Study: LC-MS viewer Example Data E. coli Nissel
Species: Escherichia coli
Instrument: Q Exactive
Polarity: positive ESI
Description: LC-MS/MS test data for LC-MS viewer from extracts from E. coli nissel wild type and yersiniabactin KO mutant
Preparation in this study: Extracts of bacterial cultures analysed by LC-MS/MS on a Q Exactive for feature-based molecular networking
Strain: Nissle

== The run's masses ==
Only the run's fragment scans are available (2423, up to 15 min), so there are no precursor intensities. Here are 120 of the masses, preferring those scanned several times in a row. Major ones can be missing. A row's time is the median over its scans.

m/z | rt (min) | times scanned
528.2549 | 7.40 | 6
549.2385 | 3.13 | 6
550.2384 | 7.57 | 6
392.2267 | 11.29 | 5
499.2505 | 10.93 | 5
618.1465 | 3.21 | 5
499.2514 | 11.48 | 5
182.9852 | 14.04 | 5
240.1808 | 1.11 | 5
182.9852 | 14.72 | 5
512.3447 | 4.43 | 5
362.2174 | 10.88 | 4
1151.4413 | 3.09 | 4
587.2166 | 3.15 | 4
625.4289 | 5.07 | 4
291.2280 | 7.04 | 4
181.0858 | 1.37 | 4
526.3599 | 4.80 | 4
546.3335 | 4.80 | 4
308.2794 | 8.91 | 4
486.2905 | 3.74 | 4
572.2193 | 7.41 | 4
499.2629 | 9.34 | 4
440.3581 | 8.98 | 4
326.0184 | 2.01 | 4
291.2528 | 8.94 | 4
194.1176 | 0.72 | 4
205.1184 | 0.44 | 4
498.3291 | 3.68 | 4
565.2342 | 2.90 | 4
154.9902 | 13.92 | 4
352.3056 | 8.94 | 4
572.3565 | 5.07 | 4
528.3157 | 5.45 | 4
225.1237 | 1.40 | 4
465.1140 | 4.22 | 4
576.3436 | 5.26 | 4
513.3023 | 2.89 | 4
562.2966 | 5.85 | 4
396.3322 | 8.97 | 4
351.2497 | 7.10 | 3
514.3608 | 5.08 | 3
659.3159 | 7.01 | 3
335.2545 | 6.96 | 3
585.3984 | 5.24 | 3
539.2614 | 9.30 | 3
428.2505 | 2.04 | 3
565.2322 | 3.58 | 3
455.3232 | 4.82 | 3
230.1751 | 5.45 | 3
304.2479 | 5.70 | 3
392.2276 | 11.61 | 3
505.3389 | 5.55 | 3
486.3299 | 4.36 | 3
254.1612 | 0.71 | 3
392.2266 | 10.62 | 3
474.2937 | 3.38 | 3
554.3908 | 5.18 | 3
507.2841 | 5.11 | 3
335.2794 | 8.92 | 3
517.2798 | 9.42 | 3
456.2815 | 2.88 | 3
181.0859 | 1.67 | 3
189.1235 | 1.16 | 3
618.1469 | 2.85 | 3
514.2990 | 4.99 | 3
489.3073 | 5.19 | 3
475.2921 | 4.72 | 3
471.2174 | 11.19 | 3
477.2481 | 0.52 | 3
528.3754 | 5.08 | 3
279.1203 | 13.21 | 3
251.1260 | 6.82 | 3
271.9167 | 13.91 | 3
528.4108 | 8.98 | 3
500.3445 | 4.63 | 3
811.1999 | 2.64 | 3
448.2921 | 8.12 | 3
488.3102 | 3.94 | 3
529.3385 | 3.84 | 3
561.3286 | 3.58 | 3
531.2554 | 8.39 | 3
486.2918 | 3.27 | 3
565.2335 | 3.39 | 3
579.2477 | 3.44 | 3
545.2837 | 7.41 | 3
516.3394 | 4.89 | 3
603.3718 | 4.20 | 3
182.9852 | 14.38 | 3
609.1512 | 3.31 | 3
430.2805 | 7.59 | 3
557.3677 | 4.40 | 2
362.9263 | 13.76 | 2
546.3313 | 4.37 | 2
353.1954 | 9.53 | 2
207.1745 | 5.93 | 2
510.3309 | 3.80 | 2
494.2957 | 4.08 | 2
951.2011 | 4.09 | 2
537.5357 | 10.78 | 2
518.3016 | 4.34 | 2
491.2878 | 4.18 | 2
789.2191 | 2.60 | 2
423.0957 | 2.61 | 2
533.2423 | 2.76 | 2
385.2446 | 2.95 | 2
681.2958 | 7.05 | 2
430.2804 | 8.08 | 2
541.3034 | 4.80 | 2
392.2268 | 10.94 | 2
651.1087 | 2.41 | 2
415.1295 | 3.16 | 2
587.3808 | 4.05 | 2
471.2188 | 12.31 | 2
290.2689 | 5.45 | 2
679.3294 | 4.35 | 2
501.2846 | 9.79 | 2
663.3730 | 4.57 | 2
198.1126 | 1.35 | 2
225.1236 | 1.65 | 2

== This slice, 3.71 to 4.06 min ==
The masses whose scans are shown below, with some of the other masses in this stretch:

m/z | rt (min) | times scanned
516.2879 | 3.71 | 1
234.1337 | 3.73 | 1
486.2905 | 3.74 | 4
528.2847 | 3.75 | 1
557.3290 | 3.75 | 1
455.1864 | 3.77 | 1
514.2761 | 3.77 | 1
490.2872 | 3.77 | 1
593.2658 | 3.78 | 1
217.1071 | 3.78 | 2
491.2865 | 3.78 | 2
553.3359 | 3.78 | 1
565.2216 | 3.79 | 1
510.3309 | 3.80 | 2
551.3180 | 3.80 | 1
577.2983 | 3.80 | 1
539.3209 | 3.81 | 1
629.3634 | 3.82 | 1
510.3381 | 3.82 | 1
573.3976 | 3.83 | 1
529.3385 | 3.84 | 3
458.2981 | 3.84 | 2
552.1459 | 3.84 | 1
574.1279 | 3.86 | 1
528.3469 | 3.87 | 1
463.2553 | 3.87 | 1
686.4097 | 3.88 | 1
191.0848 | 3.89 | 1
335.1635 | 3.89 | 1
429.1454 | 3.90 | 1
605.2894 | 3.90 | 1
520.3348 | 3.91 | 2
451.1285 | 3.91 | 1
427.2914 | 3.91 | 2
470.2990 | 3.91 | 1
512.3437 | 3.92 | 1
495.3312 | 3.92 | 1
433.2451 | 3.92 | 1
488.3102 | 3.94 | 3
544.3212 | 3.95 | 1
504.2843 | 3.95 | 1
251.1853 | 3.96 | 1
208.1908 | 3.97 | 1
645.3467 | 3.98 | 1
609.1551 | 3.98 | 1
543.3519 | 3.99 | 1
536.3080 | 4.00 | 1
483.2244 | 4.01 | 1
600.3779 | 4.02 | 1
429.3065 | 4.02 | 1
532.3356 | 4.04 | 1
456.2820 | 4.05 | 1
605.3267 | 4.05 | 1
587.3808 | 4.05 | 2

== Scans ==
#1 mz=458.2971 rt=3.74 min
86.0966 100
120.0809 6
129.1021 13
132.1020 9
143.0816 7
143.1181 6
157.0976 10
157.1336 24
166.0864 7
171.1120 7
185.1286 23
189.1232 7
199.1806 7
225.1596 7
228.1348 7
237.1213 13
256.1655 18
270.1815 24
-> C21H40N5O6+; most likely C21H39N5O6 as [M+H]+. No structure assigned. Likely class: Carboxylic acids and derivatives.
Fragment ions: 86.0966: C5H12N+ | 120.0809: C8H10N+ | 129.1021: C6H13N2O+ | 132.1020: C6H14NO2+ | 143.0816: C6H11N2O2+ | 143.1181: C7H15N2O+ | 157.0976: C7H13N2O2+ | 157.1336: C8H17N2O+ | 166.0864: C9H12NO2+ | 171.1120: C8H15N2O2+ | 185.1286: C9H17N2O2+ | 189.1232: C8H17N2O3+ | 199.1806: C11H23N2O+ | 225.1596: C12H21N2O2+ | 228.1348: C10H18N3O3+ | 256.1655: C12H22N3O3+ | 270.1815: C13H24N3O3+

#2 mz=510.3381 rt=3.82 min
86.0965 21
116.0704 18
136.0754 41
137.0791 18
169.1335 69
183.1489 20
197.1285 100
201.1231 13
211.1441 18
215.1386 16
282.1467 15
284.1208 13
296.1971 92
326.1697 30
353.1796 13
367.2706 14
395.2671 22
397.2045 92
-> Small ions: 169.1335 C9H17N2O+, 116.0704 C5H10NO2+, 86.0965 C5H12N+. No formula scored well. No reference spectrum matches.

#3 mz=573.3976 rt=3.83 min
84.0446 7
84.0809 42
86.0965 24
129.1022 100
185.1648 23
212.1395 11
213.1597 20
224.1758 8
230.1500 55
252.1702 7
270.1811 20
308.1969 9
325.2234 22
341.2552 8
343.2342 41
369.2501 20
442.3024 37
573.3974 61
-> C27H53N6O7+; most likely C27H52N6O7 as [M+H]+. No structure assigned. Likely class: Carboxylic acids and derivatives.
Fragment ions: 84.0446: C4H6NO+ | 84.0809: C5H10N+ | 86.0965: C5H12N+ | 129.1022: C6H13N2O+ | 185.1648: C10H21N2O+ | 212.1395: C10H18N3O2+ | 213.1597: C11H21N2O2+ | 224.1758: C12H22N3O+ | 230.1500: C10H20N3O3+ | 252.1702: C13H22N3O2+ | 270.1811: C13H24N3O3+ | 308.1969: C16H26N3O3+ | 341.2552: C17H33N4O3+ | 343.2342: C16H31N4O4+ | 369.2501: C18H33N4O4+ | 442.3024: C21H40N5O5+ | 573.3974: C27H53N6O7+ (precursor)

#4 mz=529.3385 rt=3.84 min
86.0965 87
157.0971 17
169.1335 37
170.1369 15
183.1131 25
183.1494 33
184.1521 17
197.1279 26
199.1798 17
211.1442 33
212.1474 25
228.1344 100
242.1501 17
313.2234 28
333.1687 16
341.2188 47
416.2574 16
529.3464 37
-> Small ions: 169.1335 C9H17N2O+, 157.0971 C7H13N2O2+, 86.0965 C5H12N+. Tentative formulas, best first: C29H45N4O5+, score 0.09. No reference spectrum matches.

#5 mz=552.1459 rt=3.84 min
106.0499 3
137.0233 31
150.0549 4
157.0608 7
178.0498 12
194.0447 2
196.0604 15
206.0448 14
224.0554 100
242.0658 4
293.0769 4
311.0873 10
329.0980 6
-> C23H26N3O13+; most likely C23H25N3O13 as [M+H]+. No structure assigned. Likely class: Peptidomimetics.
Structure candidates for C23H25N3O13 [M+H]+, most likely first: NC(CO)C(=O)OCC(NC(=O)c1cccc(O)c1O)C(=O)OCC(NC(=O)c1cccc(O)c1O)C(=O)O, p=23% | O=C(NC(COC(=O)C(CO)NC(=O)c1cccc(O)c1O)C(=O)NC(CO)C(=O)O)c1cccc(O)c1O (in silico), p=3% | none of these, p=74%
Fragment ions: 137.0233: C7H5O3+ | 157.0608: C6H9N2O3+ | 178.0498: C9H8NO3+ | 196.0604: C9H10NO4+ | 206.0448: C10H8NO4+ | 224.0554: C10H10NO5+ | 242.0658: C10H12NO6+ | 311.0873: C13H15N2O7+ | 329.0980: C13H17N2O8+

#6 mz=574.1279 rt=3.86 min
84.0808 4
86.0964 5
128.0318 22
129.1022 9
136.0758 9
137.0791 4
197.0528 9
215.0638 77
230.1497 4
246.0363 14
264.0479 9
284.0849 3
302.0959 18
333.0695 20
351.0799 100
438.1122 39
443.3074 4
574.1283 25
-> Appears at about the same time as scan 5, and the two masses fit one molecule, C23H25N3O13, as [M+H]+ there and [M+Na]+ here. That would make the ion C23H25N3NaO13+.
Fragment ions: 84.0808: C5H10N+ | 86.0964: C5H12N+ | 128.0318: C3H7NNaO3+ | 129.1022: C6H13N2O+ | 136.0758: C8H10NO+ | 197.0528: C6H10N2NaO4+ | 215.0638: C6H12N2NaO5+ | 264.0479: C10H11NNaO6+ | 333.0695: C13H14N2NaO7+ | 351.0799: C13H16N2NaO8+ | 438.1122: C16H21N3NaO10+ | 574.1283: C23H25N3NaO13+ (precursor)

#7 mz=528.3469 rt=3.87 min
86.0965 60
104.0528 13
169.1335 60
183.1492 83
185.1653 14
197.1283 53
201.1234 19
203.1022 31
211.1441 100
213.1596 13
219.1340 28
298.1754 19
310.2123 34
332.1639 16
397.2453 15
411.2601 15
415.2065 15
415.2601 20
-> Small ions: 169.1335 C9H17N2O+, 86.0965 C5H12N+. No formula scored well. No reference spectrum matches.

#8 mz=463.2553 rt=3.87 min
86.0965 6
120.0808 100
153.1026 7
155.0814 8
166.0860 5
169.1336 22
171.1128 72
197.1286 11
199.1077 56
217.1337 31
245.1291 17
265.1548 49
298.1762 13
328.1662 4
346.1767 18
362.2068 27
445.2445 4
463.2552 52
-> C23H35N4O6+; most likely C23H34N4O6 as [M+H]+. No structure assigned. Likely class: Polypeptides.
Structure candidates for C23H34N4O6 [M+H]+, most likely first: CC(C)C(NC(=O)C1CCCN1C(=O)C(N)C(C)O)C(=O)NC(Cc1ccccc1)C(=O)O (in silico), p=6% | CC(C)C(NC(=O)C(Cc1ccccc1)NC(=O)C1CCCN1C(=O)C(N)C(C)O)C(=O)O (in silico), p=5% | none of these, p=89%
Fragment ions: 86.0965: C5H12N+ | 120.0808: C8H10N+ | 153.1026: C8H13N2O+ | 155.0814: C7H11N2O2+ | 166.0860: C9H12NO2+ | 169.1336: C9H17N2O+ | 171.1128: C8H15N2O2+ | 197.1286: C10H17N2O2+ | 199.1077: C9H15N2O3+ | 217.1337: C13H17N2O+ | 245.1291: C14H17N2O2+ | 265.1548: C14H21N2O3+ | 298.1762: C14H24N3O4+ | 328.1662: C18H22N3O3+ | 346.1767: C18H24N3O4+ | 362.2068: C19H28N3O4+ | 445.2445: C23H33N4O5+ loss of H2O | 463.2552: C23H35N4O6+ (precursor)

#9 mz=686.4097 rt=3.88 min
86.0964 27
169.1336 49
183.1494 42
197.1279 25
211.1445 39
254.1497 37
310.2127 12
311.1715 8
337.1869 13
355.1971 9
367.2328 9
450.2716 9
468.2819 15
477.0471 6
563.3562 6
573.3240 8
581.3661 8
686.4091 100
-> Best ion formula, uncertain: C31H56N7O10+.
Fragment ions: 86.0964: C5H12N+ | 169.1336: C9H17N2O+ | 183.1494: C10H19N2O+ | 197.1279: C10H17N2O2+ | 211.1445: C11H19N2O2+ | 254.1497: C12H20N3O3+ | 310.2127: C16H28N3O3+ | 573.3240: C25H45N6O9+ | 581.3661: C28H49N6O7+ | 686.4091: C31H56N7O10+ (precursor)

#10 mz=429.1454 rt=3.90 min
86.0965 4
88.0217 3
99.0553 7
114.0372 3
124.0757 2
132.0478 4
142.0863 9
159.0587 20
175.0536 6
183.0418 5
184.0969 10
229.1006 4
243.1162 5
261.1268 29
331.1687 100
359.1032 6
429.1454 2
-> C15H30N2O8PS+; most likely C15H29N2O8PS as [M+H]+. No structure assigned. Likely class: Carboxylic acids and derivatives.
Structure candidates for C15H29N2O8PS [M+H]+, most likely first: butanoyl-4'-phosphopantetheine, CCCC(=O)SCCNC(=O)CCNC(=O)C(O)C(C)(C)COP(=O)(O)O, p=48% | none of these, p=52%
Fragment ions: 99.0553: C4H7N2O+ | 142.0863: C7H12NO2+ | 159.0587: C6H11N2OS+ | 183.0418: C5H12O5P+ | 184.0969: C9H14NO3+ | 229.1006: C10H17N2O2S+ | 243.1162: C11H19N2O2S+ | 261.1268: C11H21N2O3S+ | 331.1687: C15H27N2O4S+ loss of H3PO4 | 359.1032: C11H24N2O7PS+ loss of C4H6O | 429.1454: C15H30N2O8PS+ (precursor)

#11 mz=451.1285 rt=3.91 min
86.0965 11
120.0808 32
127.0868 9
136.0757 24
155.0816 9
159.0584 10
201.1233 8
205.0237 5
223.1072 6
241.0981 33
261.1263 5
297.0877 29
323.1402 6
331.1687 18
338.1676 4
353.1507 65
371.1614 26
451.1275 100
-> Elutes with scan 10, and the two masses fit one molecule, C15H29N2O8PS, as [M+H]+ there and [M+Na]+ here. That would make the ion C15H29N2NaO8PS+.
Structure candidates for C15H29N2O8PS [M+Na]+, most likely first: butanoyl-4'-phosphopantetheine, CCCC(=O)SCCNC(=O)CCNC(=O)C(O)C(C)(C)COP(=O)(O)O, p=41% | CC(C)C(=O)SCCNC(=O)CCNC(=O)C(O)C(C)(C)COP(=O)(O)O (in silico), p=4% | none of these, p=55%
Fragment ions: 86.0965: C5H12N+ | 120.0808: C8H10N+ | 127.0868: C6H11N2O+ | 136.0757: C8H10NO+ | 155.0816: C7H11N2O2+ | 159.0584: C6H11N2OS+ | 201.1233: C9H17N2O3+ | 223.1072: C11H15N2O3+ | 261.1263: C11H21N2O3S+ | 323.1402: C14H24N2NaO3S+ | 353.1507: C15H26N2NaO4S+ loss of H3PO4 | 371.1614: C15H28N2NaO5S+ loss of HPO3 | 451.1275: C15H29N2NaO8PS+ (precursor)

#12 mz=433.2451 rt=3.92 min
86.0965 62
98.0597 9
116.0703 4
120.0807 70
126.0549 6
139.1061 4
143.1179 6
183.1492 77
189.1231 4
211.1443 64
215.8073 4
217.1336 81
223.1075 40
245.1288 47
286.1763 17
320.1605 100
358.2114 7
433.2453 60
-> C22H33N4O5+; most likely C22H32N4O5 as [M+H]+. No structure assigned. Likely class: Polypeptides.
Structure candidates for C22H32N4O5 [M+H]+, most likely first: CCC(C)C(N)C(=O)N1CCCC1C(=O)NC(Cc1ccccc1)C(=O)NCC(=O)O (in silico), p=13% | CC(C)CC(N)C(=O)N1CCCC1C(=O)NC(Cc1ccccc1)C(=O)NCC(=O)O (in silico), p=7% | none of these, p=80%
Fragment ions: 86.0965: C5H12N+ | 98.0597: C5H8NO+ | 116.0703: C5H10NO2+ | 120.0807: C8H10N+ | 126.0549: C6H8NO2+ | 143.1179: C7H15N2O+ | 183.1492: C10H19N2O+ | 189.1231: C8H17N2O3+ | 211.1443: C11H19N2O2+ | 217.1336: C13H17N2O+ | 223.1075: C11H15N2O3+ | 245.1288: C14H17N2O2+ | 286.1763: C13H24N3O4+ | 320.1605: C16H22N3O4+ | 358.2114: C20H28N3O3+ loss of C2H5NO2 | 433.2453: C22H33N4O5+ (precursor)

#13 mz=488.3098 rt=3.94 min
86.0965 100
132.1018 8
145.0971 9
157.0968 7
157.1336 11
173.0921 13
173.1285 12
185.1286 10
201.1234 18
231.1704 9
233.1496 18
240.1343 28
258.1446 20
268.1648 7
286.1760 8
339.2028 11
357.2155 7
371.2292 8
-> Small ions: 173.1285 C8H17N2O2+, 173.0921 C7H13N2O3+, 157.1336 C8H17N2O+, 145.0971 C6H13N2O2+, 132.1018 C6H14NO2+, 86.0965 C5H12N+. Tentative formulas, best first: C27H42N3O5+, score 0.12. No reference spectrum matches.

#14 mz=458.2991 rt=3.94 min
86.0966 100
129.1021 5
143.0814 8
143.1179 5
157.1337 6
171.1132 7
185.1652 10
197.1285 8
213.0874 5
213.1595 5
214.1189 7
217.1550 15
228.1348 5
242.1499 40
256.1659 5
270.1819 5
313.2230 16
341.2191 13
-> C21H40N5O6+; most likely C21H39N5O6 as [M+H]+. No structure assigned. This scan alone may not settle the call.
Fragment ions: 86.0966: C5H12N+ | 129.1021: C6H13N2O+ | 143.0814: C6H11N2O2+ | 143.1179: C7H15N2O+ | 157.1337: C8H17N2O+ | 171.1132: C8H15N2O2+ | 185.1652: C10H21N2O+ | 197.1285: C10H17N2O2+ | 213.0874: C9H13N2O4+ | 213.1595: C11H21N2O2+ | 214.1189: C9H16N3O3+ | 217.1550: C10H21N2O3+ | 228.1348: C10H18N3O3+ | 242.1499: C11H20N3O3+ | 256.1659: C12H22N3O3+ | 270.1819: C13H24N3O3+ | 313.2230: C15H29N4O3+ | 341.2191: C16H29N4O4+

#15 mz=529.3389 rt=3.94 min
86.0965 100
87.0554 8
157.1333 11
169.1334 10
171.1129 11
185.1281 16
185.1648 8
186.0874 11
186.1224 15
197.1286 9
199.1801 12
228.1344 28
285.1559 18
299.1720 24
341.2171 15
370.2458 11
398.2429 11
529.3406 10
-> Best ion formula, uncertain: C29H45N4O5+.
Fragment ions: 86.0965: C5H12N+ | 87.0554: C3H7N2O+ | 157.1333: C8H17N2O+ | 169.1334: C9H17N2O+ | 171.1129: C8H15N2O2+ | 185.1281: C9H17N2O2+ | 185.1648: C10H21N2O+ | 186.0874: C7H12N3O3+ | 197.1286: C10H17N2O2+ | 199.1801: C11H23N2O+ | 228.1344: C10H18N3O3+ | 285.1559: C12H21N4O4+ | 299.1720: C13H23N4O4+ | 341.2171: C16H29N4O4+ | 370.2458: C19H34N2O5+• | 398.2429: C23H32N3O3+ | 529.3406: C29H45N4O5+ (precursor)

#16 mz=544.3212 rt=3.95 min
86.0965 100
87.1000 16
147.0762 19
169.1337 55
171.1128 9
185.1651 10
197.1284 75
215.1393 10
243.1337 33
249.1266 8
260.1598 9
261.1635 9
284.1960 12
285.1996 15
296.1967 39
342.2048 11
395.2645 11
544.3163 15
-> Small ions: 171.1128 C8H15N2O2+, 169.1337 C9H17N2O+, 147.0762 C5H11N2O3+, 86.0965 C5H12N+. No formula scored well. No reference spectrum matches.

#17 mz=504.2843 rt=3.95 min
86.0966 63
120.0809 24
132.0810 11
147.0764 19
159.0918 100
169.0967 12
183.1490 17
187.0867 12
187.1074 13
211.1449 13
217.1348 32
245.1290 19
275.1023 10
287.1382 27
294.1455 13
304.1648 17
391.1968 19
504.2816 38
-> C25H38N5O6+; most likely C25H37N5O6 as [M+H]+. No structure assigned.
Fragment ions: 86.0966: C5H12N+ | 120.0809: C8H10N+ | 132.0810: C9H10N+ | 147.0764: C5H11N2O3+ | 159.0918: C10H11N2+ | 169.0967: C8H13N2O2+ | 183.1490: C10H19N2O+ | 187.0867: C11H11N2O+ | 187.1074: C8H15N2O3+ | 211.1449: C11H19N2O2+ | 245.1290: C14H17N2O2+ | 275.1023: C14H15N2O4+ | 294.1455: C14H20N3O4+ | 304.1648: C16H22N3O3+ | 391.1968: C19H27N4O5+ | 504.2816: C25H38N5O6+ (precursor)

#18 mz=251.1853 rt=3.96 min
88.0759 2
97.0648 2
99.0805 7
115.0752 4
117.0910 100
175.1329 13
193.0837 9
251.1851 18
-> C12H27O5+; most likely C12H26O5 as [M+H]+. No structure assigned.
Structure candidates for C12H26O5 [M+H]+, most likely first: CC(O)COCC(C)OC(C)COCC(C)O, p=29% | Tetrapropylene glycol, CC(O)COC(C)COC(C)COC(C)CO, p=18% | CC(O)COC(C)COCC(C)OCC(C)O, p=17% | 1-[2-[2-(2-hydroxypropoxy)propoxy]propoxy]propan-2-ol, CC(O)COCC(C)OCC(C)OCC(C)O, p=9% | 3-[3-[3-(3-hydroxypropoxy)propoxy]propoxy]propan-1-ol, OCCCOCCCOCCCOCCCO, p=9% | none of these, p=18%
Fragment ions: 99.0805: C6H11O+ | 115.0752: C6H11O2+ | 117.0910: C6H13O2+ | 175.1329: C9H19O3+ loss of C3H8O2 | 251.1851: C12H27O5+ (precursor)

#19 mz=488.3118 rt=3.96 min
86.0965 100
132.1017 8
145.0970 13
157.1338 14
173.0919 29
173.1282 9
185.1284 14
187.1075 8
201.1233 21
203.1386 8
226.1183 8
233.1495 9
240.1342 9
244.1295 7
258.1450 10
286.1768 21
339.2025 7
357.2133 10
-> Tentative formulas, best first: C27H42N3O5+, score 0.83. Top candidate: [M+H]+ of C27H41N3O5. Assuming C27H42N3O5+: fragments: 286.1768 C13H24N3O4+, 258.1450 C11H20N3O4+, 244.1295 C10H18N3O4+, 240.1342 C11H18N3O3+, 233.1495 C10H21N2O4+, 226.1183 C10H16N3O3+, 203.1386 C9H19N2O3+, 201.1233 C9H17N2O3+, 187.1075 C8H15N2O3+, 185.1284 C9H17N2O2+, 173.1282 C8H17N2O2+, 173.0919 C7H13N2O3+, 157.1338 C8H17N2O+, 145.0970 C6H13N2O2+, 132.1017 C6H14NO2+, 86.0965 C5H12N+. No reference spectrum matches.

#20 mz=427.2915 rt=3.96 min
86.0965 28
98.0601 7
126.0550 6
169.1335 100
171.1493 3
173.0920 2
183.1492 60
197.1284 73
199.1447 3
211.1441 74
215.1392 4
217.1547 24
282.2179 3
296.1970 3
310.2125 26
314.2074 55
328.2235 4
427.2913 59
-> C21H39N4O5+; most likely C21H38N4O5 as [M+H]+. No structure assigned. Likely class: Polypeptides.
Structure candidates for C21H38N4O5 [M+H]+, most likely first: CCC(C)C(N)C(=O)N1CCCC1C(=O)NC(C(=O)NC(C(=O)O)C(C)C)C(C)C (in silico), p=8% | CC(C)CC(N)C(=O)N1CCCC1C(=O)NC(C(=O)NC(C(=O)O)C(C)C)C(C)C (in silico), p=7% | none of these, p=85%
Fragment ions: 86.0965: C5H12N+ | 98.0601: C5H8NO+ | 126.0550: C6H8NO2+ | 169.1335: C9H17N2O+ | 183.1492: C10H19N2O+ | 197.1284: C10H17N2O2+ | 211.1441: C11H19N2O2+ | 217.1547: C10H21N2O3+ | 310.2125: C16H28N3O3+ | 314.2074: C15H28N3O4+ | 328.2235: C16H30N3O4+ loss of C5H9NO | 427.2913: C21H39N4O5+ (precursor)

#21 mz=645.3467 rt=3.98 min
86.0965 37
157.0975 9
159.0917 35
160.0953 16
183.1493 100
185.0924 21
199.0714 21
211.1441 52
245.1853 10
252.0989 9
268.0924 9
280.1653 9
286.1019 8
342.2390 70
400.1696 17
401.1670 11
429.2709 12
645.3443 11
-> Small ions: 159.0917 C10H11N2+, 157.0975 C7H13N2O2+, 86.0965 C5H12N+. No formula scored well. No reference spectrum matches.

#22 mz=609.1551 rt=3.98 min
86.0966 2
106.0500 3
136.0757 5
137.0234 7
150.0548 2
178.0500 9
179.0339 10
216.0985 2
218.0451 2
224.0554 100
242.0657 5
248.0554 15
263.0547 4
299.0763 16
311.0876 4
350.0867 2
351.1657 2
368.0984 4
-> C26H29N2O15+; most likely C26H28N2O15 as [M+H]+. No structure assigned.
Structure candidates, most likely first: O=C(NC1COC(=O)C(NC(=O)c2cc(C3OC(CO)C(O)C(O)C3O)cc(O)c2O)COC1=O)c1cccc(O)c1O as [M+H]+ (in silico), p=9% | O=C(NC(COC(=O)C(CO)NC(=O)c1cc(C2OC(CO)C(O)C(O)C2O)cc(O)c1O)C(=O)O)c1cccc(O)c1O as [M+H-H2O]+, p=8% | O=C(NC(COC(=O)C(CO)NC(=O)c1cccc(O)c1O)C(=O)O)c1cc(C2OC(CO)C(O)C(O)C2O)cc(O)c1O as [M+H-H2O]+, p=4% | none of these, p=79%
Fragment ions: 136.0757: C8H10NO+ | 137.0234: C7H5O3+ | 178.0500: C9H8NO3+ | 179.0339: C9H7O4+ | 224.0554: C10H10NO5+ | 242.0657: C10H12NO6+ | 248.0554: C12H10NO5+ | 299.0763: C13H15O8+

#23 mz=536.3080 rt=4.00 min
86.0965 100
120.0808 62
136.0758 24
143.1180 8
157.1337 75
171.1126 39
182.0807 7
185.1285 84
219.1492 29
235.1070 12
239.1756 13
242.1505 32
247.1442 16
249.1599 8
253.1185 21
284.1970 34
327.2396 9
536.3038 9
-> C26H42N5O7+; most likely C26H41N5O7 as [M+H]+. No structure assigned. Likely class: Polypeptides.
Fragment ions: 86.0965: C5H12N+ | 120.0808: C8H10N+ | 136.0758: C8H10NO+ | 143.1180: C7H15N2O+ | 157.1337: C8H17N2O+ | 171.1126: C8H15N2O2+ | 182.0807: C9H12NO3+ | 185.1285: C9H17N2O2+ | 219.1492: C13H19N2O+ | 235.1070: C12H15N2O3+ | 239.1756: C13H23N2O2+ | 242.1505: C11H20N3O3+ | 247.1442: C14H19N2O2+ | 249.1599: C14H21N2O2+ | 253.1185: C12H17N2O4+ | 284.1970: C14H26N3O3+ | 327.2396: C16H31N4O3+ | 536.3038: C26H42N5O7+ (precursor)

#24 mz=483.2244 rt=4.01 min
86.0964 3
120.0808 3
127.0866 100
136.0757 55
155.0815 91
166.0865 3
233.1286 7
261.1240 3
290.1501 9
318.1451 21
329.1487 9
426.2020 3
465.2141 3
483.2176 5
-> C25H31N4O6+; most likely C25H30N4O6 as [M+H]+. No structure assigned. Likely class: Polypeptides.
Structure candidates for C25H30N4O6 [M+H]+, most likely first: NCC(=O)N1CCCC1C(=O)NC(Cc1ccc(O)cc1)C(=O)NC(Cc1ccccc1)C(=O)O (in silico), p=18% | none of these, p=82%
Fragment ions: 127.0866: C6H11N2O+ | 136.0757: C8H10NO+ | 155.0815: C7H11N2O2+ | 233.1286: C13H17N2O2+ | 290.1501: C15H20N3O3+ | 318.1451: C16H20N3O4+ | 329.1487: C18H21N2O4+

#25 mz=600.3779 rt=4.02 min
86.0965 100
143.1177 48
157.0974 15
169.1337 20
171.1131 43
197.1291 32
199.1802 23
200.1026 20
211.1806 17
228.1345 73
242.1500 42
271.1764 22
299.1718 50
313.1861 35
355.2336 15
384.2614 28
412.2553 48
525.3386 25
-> Small ions: 171.1131 C8H15N2O2+, 169.1337 C9H17N2O+, 157.0974 C7H13N2O2+, 143.1177 C7H15N2O+, 86.0965 C5H12N+. No formula scored well. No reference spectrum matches.

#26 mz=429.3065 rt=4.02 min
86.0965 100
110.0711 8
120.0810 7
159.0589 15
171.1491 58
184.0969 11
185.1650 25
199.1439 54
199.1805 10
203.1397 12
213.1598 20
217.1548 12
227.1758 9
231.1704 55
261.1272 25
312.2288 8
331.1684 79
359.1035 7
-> Best ion formula, uncertain: C21H41N4O5+.
Fragment ions: 86.0965: C5H12N+ | 110.0711: C5H8N3+ | 120.0810: C8H10N+ | 171.1491: C9H19N2O+ | 184.0969: C9H14NO3+ | 185.1650: C10H21N2O+ | 199.1439: C10H19N2O2+ | 199.1805: C11H23N2O+ | 203.1397: C9H19N2O3+ | 213.1598: C11H21N2O2+ | 217.1548: C10H21N2O3+ | 227.1758: C12H23N2O2+ | 231.1704: C11H23N2O3+ | 312.2288: C16H30N3O3+

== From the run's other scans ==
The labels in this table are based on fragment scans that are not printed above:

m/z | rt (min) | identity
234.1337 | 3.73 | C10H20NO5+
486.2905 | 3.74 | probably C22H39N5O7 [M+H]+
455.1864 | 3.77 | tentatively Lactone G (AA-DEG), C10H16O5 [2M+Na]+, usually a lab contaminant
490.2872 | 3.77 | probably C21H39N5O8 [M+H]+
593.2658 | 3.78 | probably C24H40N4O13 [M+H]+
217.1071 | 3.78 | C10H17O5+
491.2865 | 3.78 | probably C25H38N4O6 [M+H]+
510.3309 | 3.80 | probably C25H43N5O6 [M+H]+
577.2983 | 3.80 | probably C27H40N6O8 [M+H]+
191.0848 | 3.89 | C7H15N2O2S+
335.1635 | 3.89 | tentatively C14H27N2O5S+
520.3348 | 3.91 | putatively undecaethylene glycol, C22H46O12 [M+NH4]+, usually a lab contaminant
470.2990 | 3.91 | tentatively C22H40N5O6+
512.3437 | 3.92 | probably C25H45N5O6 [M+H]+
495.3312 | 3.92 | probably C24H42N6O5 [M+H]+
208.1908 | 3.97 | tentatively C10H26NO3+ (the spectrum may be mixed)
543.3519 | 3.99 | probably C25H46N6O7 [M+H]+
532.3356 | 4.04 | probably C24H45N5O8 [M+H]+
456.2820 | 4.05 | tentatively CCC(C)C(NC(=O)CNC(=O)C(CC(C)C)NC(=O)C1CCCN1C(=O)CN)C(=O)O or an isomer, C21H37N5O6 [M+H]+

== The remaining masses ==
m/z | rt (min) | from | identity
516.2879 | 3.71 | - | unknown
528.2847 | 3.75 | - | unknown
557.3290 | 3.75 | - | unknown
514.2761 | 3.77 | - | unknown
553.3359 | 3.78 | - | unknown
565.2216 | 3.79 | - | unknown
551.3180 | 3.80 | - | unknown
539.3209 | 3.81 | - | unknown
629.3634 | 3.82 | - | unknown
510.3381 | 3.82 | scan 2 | unknown
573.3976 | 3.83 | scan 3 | probably C27H52N6O7 [M+H]+
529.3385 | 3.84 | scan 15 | tentatively C29H45N4O5+
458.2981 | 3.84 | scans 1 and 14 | probably C21H39N5O6 [M+H]+
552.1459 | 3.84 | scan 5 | probably C23H25N3O13 [M+H]+
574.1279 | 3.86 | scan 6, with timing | probably [M+Na]+ of the molecule that gives 552.1459 (C23H25N3O13)
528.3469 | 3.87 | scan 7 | unknown
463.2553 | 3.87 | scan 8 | probably C23H34N4O6 [M+H]+
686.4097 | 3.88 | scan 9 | tentatively C31H56N7O10+
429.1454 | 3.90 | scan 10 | probably C15H29N2O8PS [M+H]+
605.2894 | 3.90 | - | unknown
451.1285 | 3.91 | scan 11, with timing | probably [M+Na]+ of the molecule that gives 429.1454 (C15H29N2O8PS)
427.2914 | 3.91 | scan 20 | probably C21H38N4O5 [M+H]+
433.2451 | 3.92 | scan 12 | probably C22H32N4O5 [M+H]+
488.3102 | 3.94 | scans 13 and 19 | unknown
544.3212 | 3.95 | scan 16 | unknown
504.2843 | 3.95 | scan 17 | probably C25H37N5O6 [M+H]+
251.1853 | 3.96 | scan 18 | probably C12H26O5 [M+H]+
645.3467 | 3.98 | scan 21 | unknown
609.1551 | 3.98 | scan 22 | probably C26H28N2O15 [M+H]+
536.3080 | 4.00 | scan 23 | probably C26H41N5O7 [M+H]+
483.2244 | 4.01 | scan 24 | probably C25H30N4O6 [M+H]+
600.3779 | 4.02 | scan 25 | unknown
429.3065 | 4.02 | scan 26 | tentatively C21H41N4O5+
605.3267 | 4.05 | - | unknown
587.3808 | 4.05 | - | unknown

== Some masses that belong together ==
- At 3.84 min, 2 masses probably come from one molecule, C23H25N3O13: 552.1459 [M+H]+ and 574.1279 [M+Na]+.
- At 3.90 min, 2 masses probably come from one molecule, C15H29N2O8PS: 429.1454 [M+H]+ and 451.1285 [M+Na]+.